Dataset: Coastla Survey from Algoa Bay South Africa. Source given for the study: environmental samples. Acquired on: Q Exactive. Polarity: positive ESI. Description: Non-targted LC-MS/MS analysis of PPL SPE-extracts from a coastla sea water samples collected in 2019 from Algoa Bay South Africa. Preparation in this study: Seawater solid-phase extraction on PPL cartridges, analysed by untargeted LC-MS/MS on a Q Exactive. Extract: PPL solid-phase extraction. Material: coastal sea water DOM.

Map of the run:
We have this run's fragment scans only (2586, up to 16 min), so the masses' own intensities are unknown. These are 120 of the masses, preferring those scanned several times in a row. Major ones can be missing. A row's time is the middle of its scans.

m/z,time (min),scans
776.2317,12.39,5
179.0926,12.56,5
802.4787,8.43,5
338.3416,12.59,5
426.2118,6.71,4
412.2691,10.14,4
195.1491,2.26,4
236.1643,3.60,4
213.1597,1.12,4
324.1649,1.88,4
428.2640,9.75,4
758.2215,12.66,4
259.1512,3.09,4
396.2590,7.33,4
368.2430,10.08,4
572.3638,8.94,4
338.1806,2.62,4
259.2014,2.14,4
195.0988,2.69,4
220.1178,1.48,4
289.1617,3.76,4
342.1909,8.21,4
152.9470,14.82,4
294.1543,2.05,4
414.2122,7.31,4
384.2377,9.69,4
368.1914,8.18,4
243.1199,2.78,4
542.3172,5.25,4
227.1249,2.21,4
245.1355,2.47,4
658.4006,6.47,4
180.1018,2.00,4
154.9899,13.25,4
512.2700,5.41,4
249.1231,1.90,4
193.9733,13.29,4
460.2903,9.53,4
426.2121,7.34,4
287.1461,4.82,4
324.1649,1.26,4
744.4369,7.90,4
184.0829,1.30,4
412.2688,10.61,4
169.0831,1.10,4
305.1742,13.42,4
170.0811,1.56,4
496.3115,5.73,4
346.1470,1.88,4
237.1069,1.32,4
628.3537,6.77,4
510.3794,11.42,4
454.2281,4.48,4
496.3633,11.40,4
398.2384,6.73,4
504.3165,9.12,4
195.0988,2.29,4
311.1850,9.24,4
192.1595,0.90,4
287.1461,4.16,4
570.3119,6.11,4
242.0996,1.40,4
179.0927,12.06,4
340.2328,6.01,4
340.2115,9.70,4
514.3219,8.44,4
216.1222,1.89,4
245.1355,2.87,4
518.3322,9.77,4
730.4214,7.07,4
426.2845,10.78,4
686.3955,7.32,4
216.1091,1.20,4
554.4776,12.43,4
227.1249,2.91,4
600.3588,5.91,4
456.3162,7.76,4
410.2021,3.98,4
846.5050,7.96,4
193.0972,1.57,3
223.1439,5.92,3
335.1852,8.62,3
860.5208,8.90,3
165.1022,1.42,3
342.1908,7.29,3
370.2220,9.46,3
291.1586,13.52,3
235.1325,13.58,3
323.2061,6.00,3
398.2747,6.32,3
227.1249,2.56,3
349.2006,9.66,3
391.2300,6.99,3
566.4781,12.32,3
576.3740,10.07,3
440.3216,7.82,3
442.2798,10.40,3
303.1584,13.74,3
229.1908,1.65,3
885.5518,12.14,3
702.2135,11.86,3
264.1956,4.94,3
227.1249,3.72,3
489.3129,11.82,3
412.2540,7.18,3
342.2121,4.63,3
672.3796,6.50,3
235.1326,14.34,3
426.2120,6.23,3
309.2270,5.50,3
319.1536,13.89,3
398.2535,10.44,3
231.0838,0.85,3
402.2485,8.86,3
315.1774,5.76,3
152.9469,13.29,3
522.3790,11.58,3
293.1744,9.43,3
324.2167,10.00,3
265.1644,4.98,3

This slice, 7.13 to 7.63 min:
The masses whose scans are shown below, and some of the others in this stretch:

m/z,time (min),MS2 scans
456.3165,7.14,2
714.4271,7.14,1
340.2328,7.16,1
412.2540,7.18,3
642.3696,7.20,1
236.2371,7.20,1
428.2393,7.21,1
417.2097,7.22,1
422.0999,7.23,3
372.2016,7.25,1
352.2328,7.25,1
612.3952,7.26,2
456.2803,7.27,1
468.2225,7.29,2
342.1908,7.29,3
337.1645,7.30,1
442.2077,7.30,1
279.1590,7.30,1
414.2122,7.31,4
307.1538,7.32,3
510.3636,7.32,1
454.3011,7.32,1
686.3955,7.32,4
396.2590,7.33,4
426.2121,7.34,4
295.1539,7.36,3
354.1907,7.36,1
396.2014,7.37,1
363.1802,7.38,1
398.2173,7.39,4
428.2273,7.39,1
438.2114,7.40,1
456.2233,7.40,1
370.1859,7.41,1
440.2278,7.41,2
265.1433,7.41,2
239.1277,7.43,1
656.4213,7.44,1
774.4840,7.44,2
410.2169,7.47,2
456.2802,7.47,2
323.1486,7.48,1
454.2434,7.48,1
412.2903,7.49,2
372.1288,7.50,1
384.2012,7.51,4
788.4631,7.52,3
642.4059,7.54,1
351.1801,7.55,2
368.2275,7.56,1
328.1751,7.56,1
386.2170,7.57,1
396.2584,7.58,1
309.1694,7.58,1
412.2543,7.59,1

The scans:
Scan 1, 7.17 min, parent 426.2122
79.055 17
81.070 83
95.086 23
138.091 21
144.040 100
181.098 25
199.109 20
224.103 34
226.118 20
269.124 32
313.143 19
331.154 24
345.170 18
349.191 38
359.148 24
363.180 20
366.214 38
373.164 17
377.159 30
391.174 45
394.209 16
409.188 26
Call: Ion formula C21H32NO8+; adduct and structure open.

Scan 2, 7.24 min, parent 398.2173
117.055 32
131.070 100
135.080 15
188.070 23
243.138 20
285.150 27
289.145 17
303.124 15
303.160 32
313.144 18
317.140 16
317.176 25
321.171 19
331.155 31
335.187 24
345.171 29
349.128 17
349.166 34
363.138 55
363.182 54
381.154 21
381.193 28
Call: Ion formula C20H32NO7+; adduct and structure open.
Fragment ions: 117.055 C5H9O3+ | 131.070 C6H11O3+ | 135.080 C9H11O+ | 188.070 C11H10NO2+ | 285.150 C18H21O3+ | 289.145 C17H21O4+ | 303.124 C17H19O5+ | 303.160 C18H23O4+ | 313.144 C19H21O4+ | 317.140 C18H21O5+ | 335.187 C19H27O5+

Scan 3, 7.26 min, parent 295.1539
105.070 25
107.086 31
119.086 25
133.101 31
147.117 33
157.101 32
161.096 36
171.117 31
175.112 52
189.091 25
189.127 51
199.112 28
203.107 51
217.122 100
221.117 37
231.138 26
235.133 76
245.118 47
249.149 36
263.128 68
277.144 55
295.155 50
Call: Ion formula C16H23O5+; adduct and structure open.
Fragment ions: 105.070 C8H9+ | 107.086 C8H11+ | 119.086 C9H11+ | 133.101 C10H13+ | 147.117 C11H15+ | 157.101 C12H13+ | 161.096 C11H13O+ | 171.117 C13H15+ | 175.112 C12H15O+ | 189.091 C12H13O2+ | 189.127 C13H17O+ | 199.112 C14H15O+ | 203.107 C13H15O2+ | 217.122 C14H17O2+ | 221.117 C13H17O3+ | 231.138 C15H19O2+ | 235.133 C14H19O3+ | 245.118 C15H17O3+ | 249.149 C15H21O3+ | 263.128 C15H19O4+ | 277.144 C16H21O4+ | 295.155 C16H23O5+ (precursor)

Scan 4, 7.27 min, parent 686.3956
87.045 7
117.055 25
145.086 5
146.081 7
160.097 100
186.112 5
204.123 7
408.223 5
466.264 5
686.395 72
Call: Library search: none. Candidate ion formulas, none certain: C31H60NO15+, score 0.68; C35H62NO8P2+, score 0.30. If C31H60NO15+: assigned product ions: 466.264 C21H40NO10+, 408.223 C18H34NO9+, 204.123 C9H18NO4+, 186.112 C9H16NO3+, 160.097 C7H14NO3+, 146.081 C6H12NO3+, 145.086 C7H13O3+, 117.055 C5H9O3+, 87.045 C4H7O2+.

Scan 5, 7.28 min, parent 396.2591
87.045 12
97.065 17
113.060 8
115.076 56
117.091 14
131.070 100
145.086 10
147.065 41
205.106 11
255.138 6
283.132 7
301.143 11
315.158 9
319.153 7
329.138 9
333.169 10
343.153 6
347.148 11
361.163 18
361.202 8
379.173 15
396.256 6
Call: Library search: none. Candidate ion formulas, none certain: C18H38NO8+, score 0.71. If right, neutral C18H34O8, [M+NH4]+. If C18H38NO8+: assigned ions: 205.106 C9H17O5+, 147.065 C6H11O4+, 145.086 C7H13O3+, 131.070 C6H11O3+, 117.091 C6H13O2+, 115.076 C6H11O2+, 113.060 C6H9O2+, 97.065 C6H9O+, 87.045 C4H7O2+.

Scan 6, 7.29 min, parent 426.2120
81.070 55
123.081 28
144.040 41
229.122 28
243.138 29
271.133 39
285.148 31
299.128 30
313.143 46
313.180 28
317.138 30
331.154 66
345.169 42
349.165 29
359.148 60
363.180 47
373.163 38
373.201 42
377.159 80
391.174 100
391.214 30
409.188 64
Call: Ion C21H32NO8+, likely [M+NH4]+ of C21H28O8; structure open.
Fragment ions: 81.070 C6H9+ | 123.081 C8H11O+ | 229.122 C15H17O2+ | 243.138 C16H19O2+ | 285.148 C18H21O3+ | 299.128 C18H19O4+ | 313.143 C19H21O4+ | 313.180 C20H25O3+ | 331.154 C19H23O5+ | 349.165 C19H25O6+ | 363.180 C20H27O6+

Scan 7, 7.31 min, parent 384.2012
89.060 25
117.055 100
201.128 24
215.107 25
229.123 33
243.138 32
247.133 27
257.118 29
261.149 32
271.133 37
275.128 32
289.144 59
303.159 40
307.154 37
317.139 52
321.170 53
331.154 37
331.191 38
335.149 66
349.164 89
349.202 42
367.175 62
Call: Ion C19H30NO7+, likely [M+NH4]+ of C19H26O7; structure open.
Fragment ions: 89.060 C4H9O2+ | 117.055 C5H9O3+ | 201.128 C14H17O+ | 243.138 C16H19O2+ | 247.133 C15H19O3+ | 257.118 C16H17O3+ | 261.149 C16H21O3+ | 271.133 C17H19O3+ | 275.128 C16H19O4+ | 289.144 C17H21O4+ | 303.159 C18H23O4+ | 307.154 C17H23O5+ | 317.139 C18H21O5+ | 321.170 C18H25O5+ | 331.154 C19H23O5+ | 335.149 C18H23O6+ | 349.164 C19H25O6+ | 367.175 C19H27O7+

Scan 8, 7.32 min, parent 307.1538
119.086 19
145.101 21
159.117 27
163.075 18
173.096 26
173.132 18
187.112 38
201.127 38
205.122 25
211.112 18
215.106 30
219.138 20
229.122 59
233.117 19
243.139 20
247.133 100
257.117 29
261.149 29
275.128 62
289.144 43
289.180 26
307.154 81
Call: Ion formula C17H23O5+; adduct and structure open.
Fragment ions: 119.086 C9H11+ | 145.101 C11H13+ | 159.117 C12H15+ | 163.075 C10H11O2+ | 173.096 C12H13O+ | 173.132 C13H17+ | 187.112 C13H15O+ | 201.127 C14H17O+ | 205.122 C13H17O2+ | 211.112 C15H15O+ | 215.106 C14H15O2+ | 219.138 C14H19O2+ | 229.122 C15H17O2+ | 233.117 C14H17O3+ | 243.139 C16H19O2+ | 247.133 C15H19O3+ | 257.117 C16H17O3+ | 261.149 C16H21O3+ | 275.128 C16H19O4+ | 289.144 C17H21O4+ | 307.154 C17H23O5+ (precursor)

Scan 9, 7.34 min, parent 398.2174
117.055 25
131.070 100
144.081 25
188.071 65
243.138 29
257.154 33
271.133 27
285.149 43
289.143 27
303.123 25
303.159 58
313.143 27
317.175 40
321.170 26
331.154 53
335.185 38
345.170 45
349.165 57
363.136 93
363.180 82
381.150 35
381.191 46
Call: Ion formula C20H32NO7+; adduct and structure open.
Fragment ions: 117.055 C5H9O3+ | 131.070 C6H11O3+ | 188.071 C11H10NO2+ | 257.154 C17H21O2+ | 271.133 C17H19O3+ | 285.149 C18H21O3+ | 289.143 C17H21O4+ | 303.123 C17H19O5+ | 303.159 C18H23O4+ | 313.143 C19H21O4+ | 317.175 C19H25O4+ | 321.170 C18H25O5+ | 331.154 C19H23O5+ | 335.185 C19H27O5+ | 345.170 C20H25O5+ | 349.165 C19H25O6+ | 363.180 C20H27O6+ | 381.191 C20H29O7+

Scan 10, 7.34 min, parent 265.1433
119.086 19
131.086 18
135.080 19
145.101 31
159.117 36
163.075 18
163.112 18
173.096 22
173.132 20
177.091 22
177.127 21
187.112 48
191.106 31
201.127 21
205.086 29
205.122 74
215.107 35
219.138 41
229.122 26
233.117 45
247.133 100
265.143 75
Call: Ion formula C15H21O4+; adduct and structure open.
Fragment ions: 119.086 C9H11+ | 131.086 C10H11+ | 135.080 C9H11O+ | 145.101 C11H13+ | 159.117 C12H15+ | 163.075 C10H11O2+ | 163.112 C11H15O+ | 173.096 C12H13O+ | 173.132 C13H17+ | 177.091 C11H13O2+ | 177.127 C12H17O+ | 187.112 C13H15O+ | 191.106 C12H15O2+ | 201.127 C14H17O+ | 205.086 C12H13O3+ | 205.122 C13H17O2+ | 215.107 C14H15O2+ | 219.138 C14H19O2+ | 229.122 C15H17O2+ | 233.117 C14H17O3+ | 247.133 C15H19O3+ | 265.143 C15H21O4+ (precursor)

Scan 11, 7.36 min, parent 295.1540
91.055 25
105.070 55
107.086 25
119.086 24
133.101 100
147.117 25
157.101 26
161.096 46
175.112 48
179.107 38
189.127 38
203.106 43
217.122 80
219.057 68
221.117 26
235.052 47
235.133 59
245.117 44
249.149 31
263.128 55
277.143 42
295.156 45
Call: Ion C16H23O5+, likely [M+H]+ of C16H22O5; structure open.
Fragment ions: 91.055 C7H7+ | 105.070 C8H9+ | 107.086 C8H11+ | 119.086 C9H11+ | 133.101 C10H13+ | 147.117 C11H15+ | 157.101 C12H13+ | 161.096 C11H13O+ | 175.112 C12H15O+ | 179.107 C11H15O2+ | 189.127 C13H17O+ | 203.106 C13H15O2+ | 217.122 C14H17O2+ | 221.117 C13H17O3+ | 235.133 C14H19O3+ | 245.117 C15H17O3+ | 249.149 C15H21O3+ | 263.128 C15H19O4+ | 277.143 C16H21O4+ | 295.156 C16H23O5+ (precursor)

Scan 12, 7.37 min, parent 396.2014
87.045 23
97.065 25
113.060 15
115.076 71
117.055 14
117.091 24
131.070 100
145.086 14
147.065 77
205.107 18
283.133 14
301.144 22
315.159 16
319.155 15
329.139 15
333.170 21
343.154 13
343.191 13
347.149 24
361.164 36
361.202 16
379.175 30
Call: Ion C20H30NO7+, likely [M+NH4]+ of C20H26O7; structure open.
Fragment ions: 87.045 C4H7O2+ | 97.065 C6H9O+ | 113.060 C6H9O2+ | 115.076 C6H11O2+ | 117.055 C5H9O3+ | 117.091 C6H13O2+ | 131.070 C6H11O3+ | 145.086 C7H13O3+ | 147.065 C6H11O4+ | 205.107 C9H17O5+ | 283.133 C18H19O3+ | 301.144 C18H21O4+ | 315.159 C19H23O4+ | 319.155 C18H23O5+ | 329.139 C19H21O5+ | 333.170 C19H25O5+ | 343.154 C20H23O5+ | 347.149 C19H23O6+ | 361.164 C20H25O6+ | 379.175 C20H27O7+

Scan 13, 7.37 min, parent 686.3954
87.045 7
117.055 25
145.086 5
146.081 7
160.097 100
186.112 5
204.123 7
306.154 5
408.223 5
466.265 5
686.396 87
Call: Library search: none. Candidate ion formulas, none certain: C31H60NO15+, score 0.89. If C31H60NO15+: fragments: 466.265 C21H40NO10+, 408.223 C18H34NO9+, 306.154 C13H24NO7+, 204.123 C9H18NO4+, 186.112 C9H16NO3+, 160.097 C7H14NO3+, 146.081 C6H12NO3+, 145.086 C7H13O3+, 117.055 C5H9O3+, 87.045 C4H7O2+.

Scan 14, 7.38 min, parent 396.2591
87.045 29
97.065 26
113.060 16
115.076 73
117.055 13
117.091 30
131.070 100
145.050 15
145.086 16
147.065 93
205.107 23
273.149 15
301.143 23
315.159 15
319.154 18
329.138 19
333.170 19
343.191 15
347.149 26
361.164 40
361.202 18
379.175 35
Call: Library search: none. Candidate ion formulas, none certain: C18H38NO8+, score 0.51. If right, neutral C18H34O8, [M+NH4]+. If C18H38NO8+: assigned ions: 205.107 C9H17O5+, 147.065 C6H11O4+, 145.086 C7H13O3+, 145.050 C6H9O4+, 131.070 C6H11O3+, 117.091 C6H13O2+, 117.055 C5H9O3+, 115.076 C6H11O2+, 113.060 C6H9O2+, 97.065 C6H9O+, 87.045 C4H7O2+.

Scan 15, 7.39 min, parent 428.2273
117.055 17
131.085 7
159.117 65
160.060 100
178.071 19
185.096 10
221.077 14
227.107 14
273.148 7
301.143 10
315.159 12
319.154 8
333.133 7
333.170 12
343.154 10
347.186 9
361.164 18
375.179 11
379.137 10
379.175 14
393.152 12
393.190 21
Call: Tentative composition C21H34NO8+.
Fragment ions: 117.055 C5H9O3+ | 131.085 C10H11+ | 159.117 C12H15+ | 160.060 C6H10NO4+ | 178.071 C6H12NO5+ | 185.096 C13H13O+ | 227.107 C15H15O2+ | 301.143 C18H21O4+ | 315.159 C19H23O4+ | 319.154 C18H23O5+ | 333.170 C19H25O5+ | 343.154 C20H23O5+ | 347.186 C20H27O5+ | 361.164 C20H25O6+ | 379.175 C20H27O7+ | 393.190 C21H29O7+

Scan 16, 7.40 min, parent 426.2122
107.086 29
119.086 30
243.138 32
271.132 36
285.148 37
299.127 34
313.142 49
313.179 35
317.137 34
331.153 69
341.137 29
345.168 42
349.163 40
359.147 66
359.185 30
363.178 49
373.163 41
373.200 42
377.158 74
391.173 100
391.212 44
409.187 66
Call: Ion formula C21H32NO8+; adduct and structure open. A better scan would help confirm this.

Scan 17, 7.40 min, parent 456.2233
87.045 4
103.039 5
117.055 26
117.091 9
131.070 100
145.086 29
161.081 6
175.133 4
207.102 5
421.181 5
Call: Ion C22H34NO9+, likely [M+NH4]+ of C22H30O9; structure open. A better scan would help confirm this.
Fragment ions: 87.045 C4H7O2+ | 103.039 C4H7O3+ | 117.055 C5H9O3+ | 117.091 C6H13O2+ | 131.070 C6H11O3+ | 145.086 C7H13O3+ | 161.081 C7H13O4+ | 175.133 C9H19O3+ | 207.102 C12H15O3+

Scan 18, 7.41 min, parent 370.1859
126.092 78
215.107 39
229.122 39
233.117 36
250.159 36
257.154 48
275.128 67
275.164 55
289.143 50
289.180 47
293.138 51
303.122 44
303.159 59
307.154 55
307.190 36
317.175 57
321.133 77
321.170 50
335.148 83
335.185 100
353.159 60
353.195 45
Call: Ion formula C18H28NO7+; adduct and structure open.
Fragment ions: 229.122 C15H17O2+ | 233.117 C14H17O3+ | 257.154 C17H21O2+ | 275.128 C16H19O4+ | 275.164 C17H23O3+ | 289.143 C17H21O4+ | 293.138 C16H21O5+ | 303.122 C17H19O5+ | 307.154 C17H23O5+ | 321.133 C17H21O6+

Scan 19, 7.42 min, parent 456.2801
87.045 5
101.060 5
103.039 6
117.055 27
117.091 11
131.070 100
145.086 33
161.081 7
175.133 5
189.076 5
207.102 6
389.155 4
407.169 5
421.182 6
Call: Ion C20H42NO10+, likely [M+NH4]+ of C20H38O10; structure open.
Fragment ions: 87.045 C4H7O2+ | 101.060 C5H9O2+ | 103.039 C4H7O3+ | 117.055 C5H9O3+ | 117.091 C6H13O2+ | 131.070 C6H11O3+ | 145.086 C7H13O3+ | 161.081 C7H13O4+ | 175.133 C9H19O3+ | 189.076 C8H13O5+ | 207.102 C12H15O3+

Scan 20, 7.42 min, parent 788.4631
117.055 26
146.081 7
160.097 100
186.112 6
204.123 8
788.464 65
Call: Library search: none. No formula scored well. Small ions: 160.097 C7H14NO3+, 146.081 C6H12NO3+, 117.055 C5H9O3+.

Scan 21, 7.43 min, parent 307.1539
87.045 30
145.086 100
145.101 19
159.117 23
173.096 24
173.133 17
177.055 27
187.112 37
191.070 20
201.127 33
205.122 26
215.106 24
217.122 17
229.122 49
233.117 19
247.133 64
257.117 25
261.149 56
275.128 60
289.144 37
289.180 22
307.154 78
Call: Ion formula C17H23O5+; adduct and structure open.
Fragment ions: 87.045 C4H7O2+ | 145.086 C7H13O3+ | 145.101 C11H13+ | 159.117 C12H15+ | 173.096 C12H13O+ | 173.133 C13H17+ | 177.055 C10H9O3+ | 187.112 C13H15O+ | 191.070 C11H11O3+ | 201.127 C14H17O+ | 205.122 C13H17O2+ | 215.106 C14H15O2+ | 217.122 C14H17O2+ | 229.122 C15H17O2+ | 233.117 C14H17O3+ | 247.133 C15H19O3+ | 257.117 C16H17O3+ | 261.149 C16H21O3+ | 275.128 C16H19O4+ | 289.144 C17H21O4+ | 307.154 C17H23O5+ (precursor)

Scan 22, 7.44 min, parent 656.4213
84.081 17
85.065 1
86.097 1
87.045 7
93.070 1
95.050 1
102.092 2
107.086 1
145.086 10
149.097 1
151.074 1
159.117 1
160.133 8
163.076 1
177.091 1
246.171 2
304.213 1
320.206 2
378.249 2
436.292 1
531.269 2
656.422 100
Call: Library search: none. No formula scored well. Small ions: 160.133 C8H18NO2+, 159.117 C12H15+, 149.097 C10H13O+, 145.086 C7H13O3+, 107.086 C8H11+, 102.092 C5H12NO+, 93.070 C7H9+, 87.045 C4H7O2+, 86.097 C5H12N+, 85.065 C5H9O+.

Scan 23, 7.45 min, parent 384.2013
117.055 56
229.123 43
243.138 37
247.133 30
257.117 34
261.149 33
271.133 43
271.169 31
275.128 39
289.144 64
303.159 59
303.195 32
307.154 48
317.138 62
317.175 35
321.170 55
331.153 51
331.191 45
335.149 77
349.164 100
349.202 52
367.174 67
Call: Ion C19H30NO7+, likely [M+NH4]+ of C19H26O7; structure open.
Fragment ions: 117.055 C5H9O3+ | 243.138 C16H19O2+ | 247.133 C15H19O3+ | 257.117 C16H17O3+ | 261.149 C16H21O3+ | 271.133 C17H19O3+ | 271.169 C18H23O2+ | 275.128 C16H19O4+ | 289.144 C17H21O4+ | 303.159 C18H23O4+ | 307.154 C17H23O5+ | 317.138 C18H21O5+ | 321.170 C18H25O5+ | 331.153 C19H23O5+ | 335.149 C18H23O6+ | 349.164 C19H25O6+

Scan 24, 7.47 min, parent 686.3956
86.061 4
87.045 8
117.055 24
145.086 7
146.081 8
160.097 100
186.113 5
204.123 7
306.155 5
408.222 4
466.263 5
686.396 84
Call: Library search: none. No formula scored well. Small ions: 160.097 C7H14NO3+, 146.081 C6H12NO3+, 145.086 C7H13O3+, 117.055 C5H9O3+, 87.045 C4H7O2+.

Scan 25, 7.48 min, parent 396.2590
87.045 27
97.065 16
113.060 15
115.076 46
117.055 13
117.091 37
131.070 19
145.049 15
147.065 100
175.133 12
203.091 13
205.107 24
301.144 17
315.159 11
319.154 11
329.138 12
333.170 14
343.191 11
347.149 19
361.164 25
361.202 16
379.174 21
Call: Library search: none. Candidate ion formulas, none certain: C18H38NO8+, score 0.36. Small ions: 147.065 C6H11O4+, 145.049 C6H9O4+, 131.070 C6H11O3+, 117.091 C6H13O2+, 117.055 C5H9O3+, 115.076 C6H11O2+, 113.060 C6H9O2+, 97.065 C6H9O+, 87.045 C4H7O2+.

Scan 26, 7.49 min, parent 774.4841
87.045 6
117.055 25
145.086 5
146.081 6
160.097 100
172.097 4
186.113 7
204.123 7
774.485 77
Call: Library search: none. No formula scored well. Small ions: 160.097 C7H14NO3+, 146.081 C6H12NO3+, 145.086 C7H13O3+, 117.055 C5H9O3+, 87.045 C4H7O2+.

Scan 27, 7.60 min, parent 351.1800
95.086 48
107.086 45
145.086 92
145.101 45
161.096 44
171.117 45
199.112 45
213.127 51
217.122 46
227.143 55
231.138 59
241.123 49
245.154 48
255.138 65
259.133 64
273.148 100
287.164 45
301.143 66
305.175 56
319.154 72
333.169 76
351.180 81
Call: Ion formula C19H27O6+; adduct and structure open.
Fragment ions: 95.086 C7H11+ | 107.086 C8H11+ | 145.086 C7H13O3+ | 145.101 C11H13+ | 161.096 C11H13O+ | 171.117 C13H15+ | 199.112 C14H15O+ | 213.127 C15H17O+ | 217.122 C14H17O2+ | 227.143 C16H19O+ | 231.138 C15H19O2+ | 241.123 C16H17O2+ | 245.154 C16H21O2+ | 255.138 C17H19O2+ | 259.133 C16H19O3+ | 273.148 C17H21O3+ | 287.164 C18H23O3+ | 301.143 C18H21O4+ | 305.175 C18H25O4+ | 319.154 C18H23O5+ | 333.169 C19H25O5+ | 351.180 C19H27O6+ (precursor)

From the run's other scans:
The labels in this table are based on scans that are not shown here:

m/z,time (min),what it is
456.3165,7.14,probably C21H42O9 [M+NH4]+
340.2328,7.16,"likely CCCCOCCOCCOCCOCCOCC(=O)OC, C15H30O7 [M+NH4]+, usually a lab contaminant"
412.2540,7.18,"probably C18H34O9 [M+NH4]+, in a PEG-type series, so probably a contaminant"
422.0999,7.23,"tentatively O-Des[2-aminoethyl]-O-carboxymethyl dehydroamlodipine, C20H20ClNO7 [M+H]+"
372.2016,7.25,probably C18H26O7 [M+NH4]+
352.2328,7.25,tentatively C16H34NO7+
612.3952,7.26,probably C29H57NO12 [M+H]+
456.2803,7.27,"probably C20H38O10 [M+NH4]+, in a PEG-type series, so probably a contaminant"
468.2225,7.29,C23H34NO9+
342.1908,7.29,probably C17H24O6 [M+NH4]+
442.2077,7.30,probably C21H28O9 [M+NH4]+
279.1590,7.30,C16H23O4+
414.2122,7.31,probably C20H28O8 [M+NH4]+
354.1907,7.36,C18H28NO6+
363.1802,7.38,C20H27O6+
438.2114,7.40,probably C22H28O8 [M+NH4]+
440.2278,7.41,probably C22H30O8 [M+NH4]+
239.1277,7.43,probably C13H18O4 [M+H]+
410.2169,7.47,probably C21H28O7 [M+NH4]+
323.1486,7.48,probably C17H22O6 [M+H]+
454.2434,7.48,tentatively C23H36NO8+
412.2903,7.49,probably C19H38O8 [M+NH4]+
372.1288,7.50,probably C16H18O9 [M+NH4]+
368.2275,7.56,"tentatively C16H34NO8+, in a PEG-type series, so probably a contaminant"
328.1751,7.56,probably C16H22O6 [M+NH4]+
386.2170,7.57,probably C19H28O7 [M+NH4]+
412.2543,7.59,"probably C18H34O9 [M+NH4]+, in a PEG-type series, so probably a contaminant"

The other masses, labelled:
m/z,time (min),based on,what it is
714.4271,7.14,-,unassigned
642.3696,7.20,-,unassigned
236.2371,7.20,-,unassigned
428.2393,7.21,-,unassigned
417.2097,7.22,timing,"probably [M+Na]+ of the molecule that gives 412.2540 (C18H34O9), in a PEG-type series, so probably a contaminant"
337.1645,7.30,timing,probably [M+H-H2O]+ of the molecule that gives 372.2016 (C18H26O7)
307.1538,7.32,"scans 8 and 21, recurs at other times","C17H23O5+ (perhaps background, or a peak's tail)"
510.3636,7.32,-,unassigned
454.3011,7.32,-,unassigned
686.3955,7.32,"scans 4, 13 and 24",unassigned
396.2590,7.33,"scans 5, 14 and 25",unassigned
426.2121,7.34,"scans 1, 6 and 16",probably C21H28O8 [M+NH4]+
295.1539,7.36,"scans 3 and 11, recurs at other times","probably C16H22O5 [M+H]+ (perhaps background, or a peak's tail)"
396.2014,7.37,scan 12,probably C20H26O7 [M+NH4]+
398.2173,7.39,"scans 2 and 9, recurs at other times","C20H32NO7+ (perhaps background, or a peak's tail)"
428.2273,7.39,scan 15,tentatively C21H34NO8+
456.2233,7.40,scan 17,probably C22H30O9 [M+NH4]+
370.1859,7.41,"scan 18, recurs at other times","C18H28NO7+ (perhaps background, or a peak's tail)"
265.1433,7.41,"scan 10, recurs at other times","C15H21O4+ (perhaps background, or a peak's tail)"
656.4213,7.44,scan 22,unassigned
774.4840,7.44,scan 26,unassigned
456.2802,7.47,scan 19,"probably C20H38O10 [M+NH4]+, in a PEG-type series, so probably a contaminant"
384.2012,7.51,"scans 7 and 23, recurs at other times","probably C19H26O7 [M+NH4]+ (perhaps background, or a peak's tail)"
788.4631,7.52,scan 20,unassigned
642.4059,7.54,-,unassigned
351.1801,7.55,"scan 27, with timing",probably [M+H-H2O]+ of the molecule that gives 386.2170 (C19H28O7)
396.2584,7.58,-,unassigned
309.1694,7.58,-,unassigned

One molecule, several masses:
- At 7.18 min, 2 masses probably come from one molecule, C18H34O9, in a PEG-type series, so probably a contaminant: 412.2540 [M+NH4]+ and 417.2097 [M+Na]+.
- At 7.25 min, 2 masses probably come from one molecule, C18H26O7: 372.2016 [M+NH4]+ and 337.1645 [M+H-H2O]+.
- At 7.57 min, 2 masses probably come from one molecule, C19H28O7: 386.2170 [M+NH4]+ and 351.1801 [M+H-H2O]+.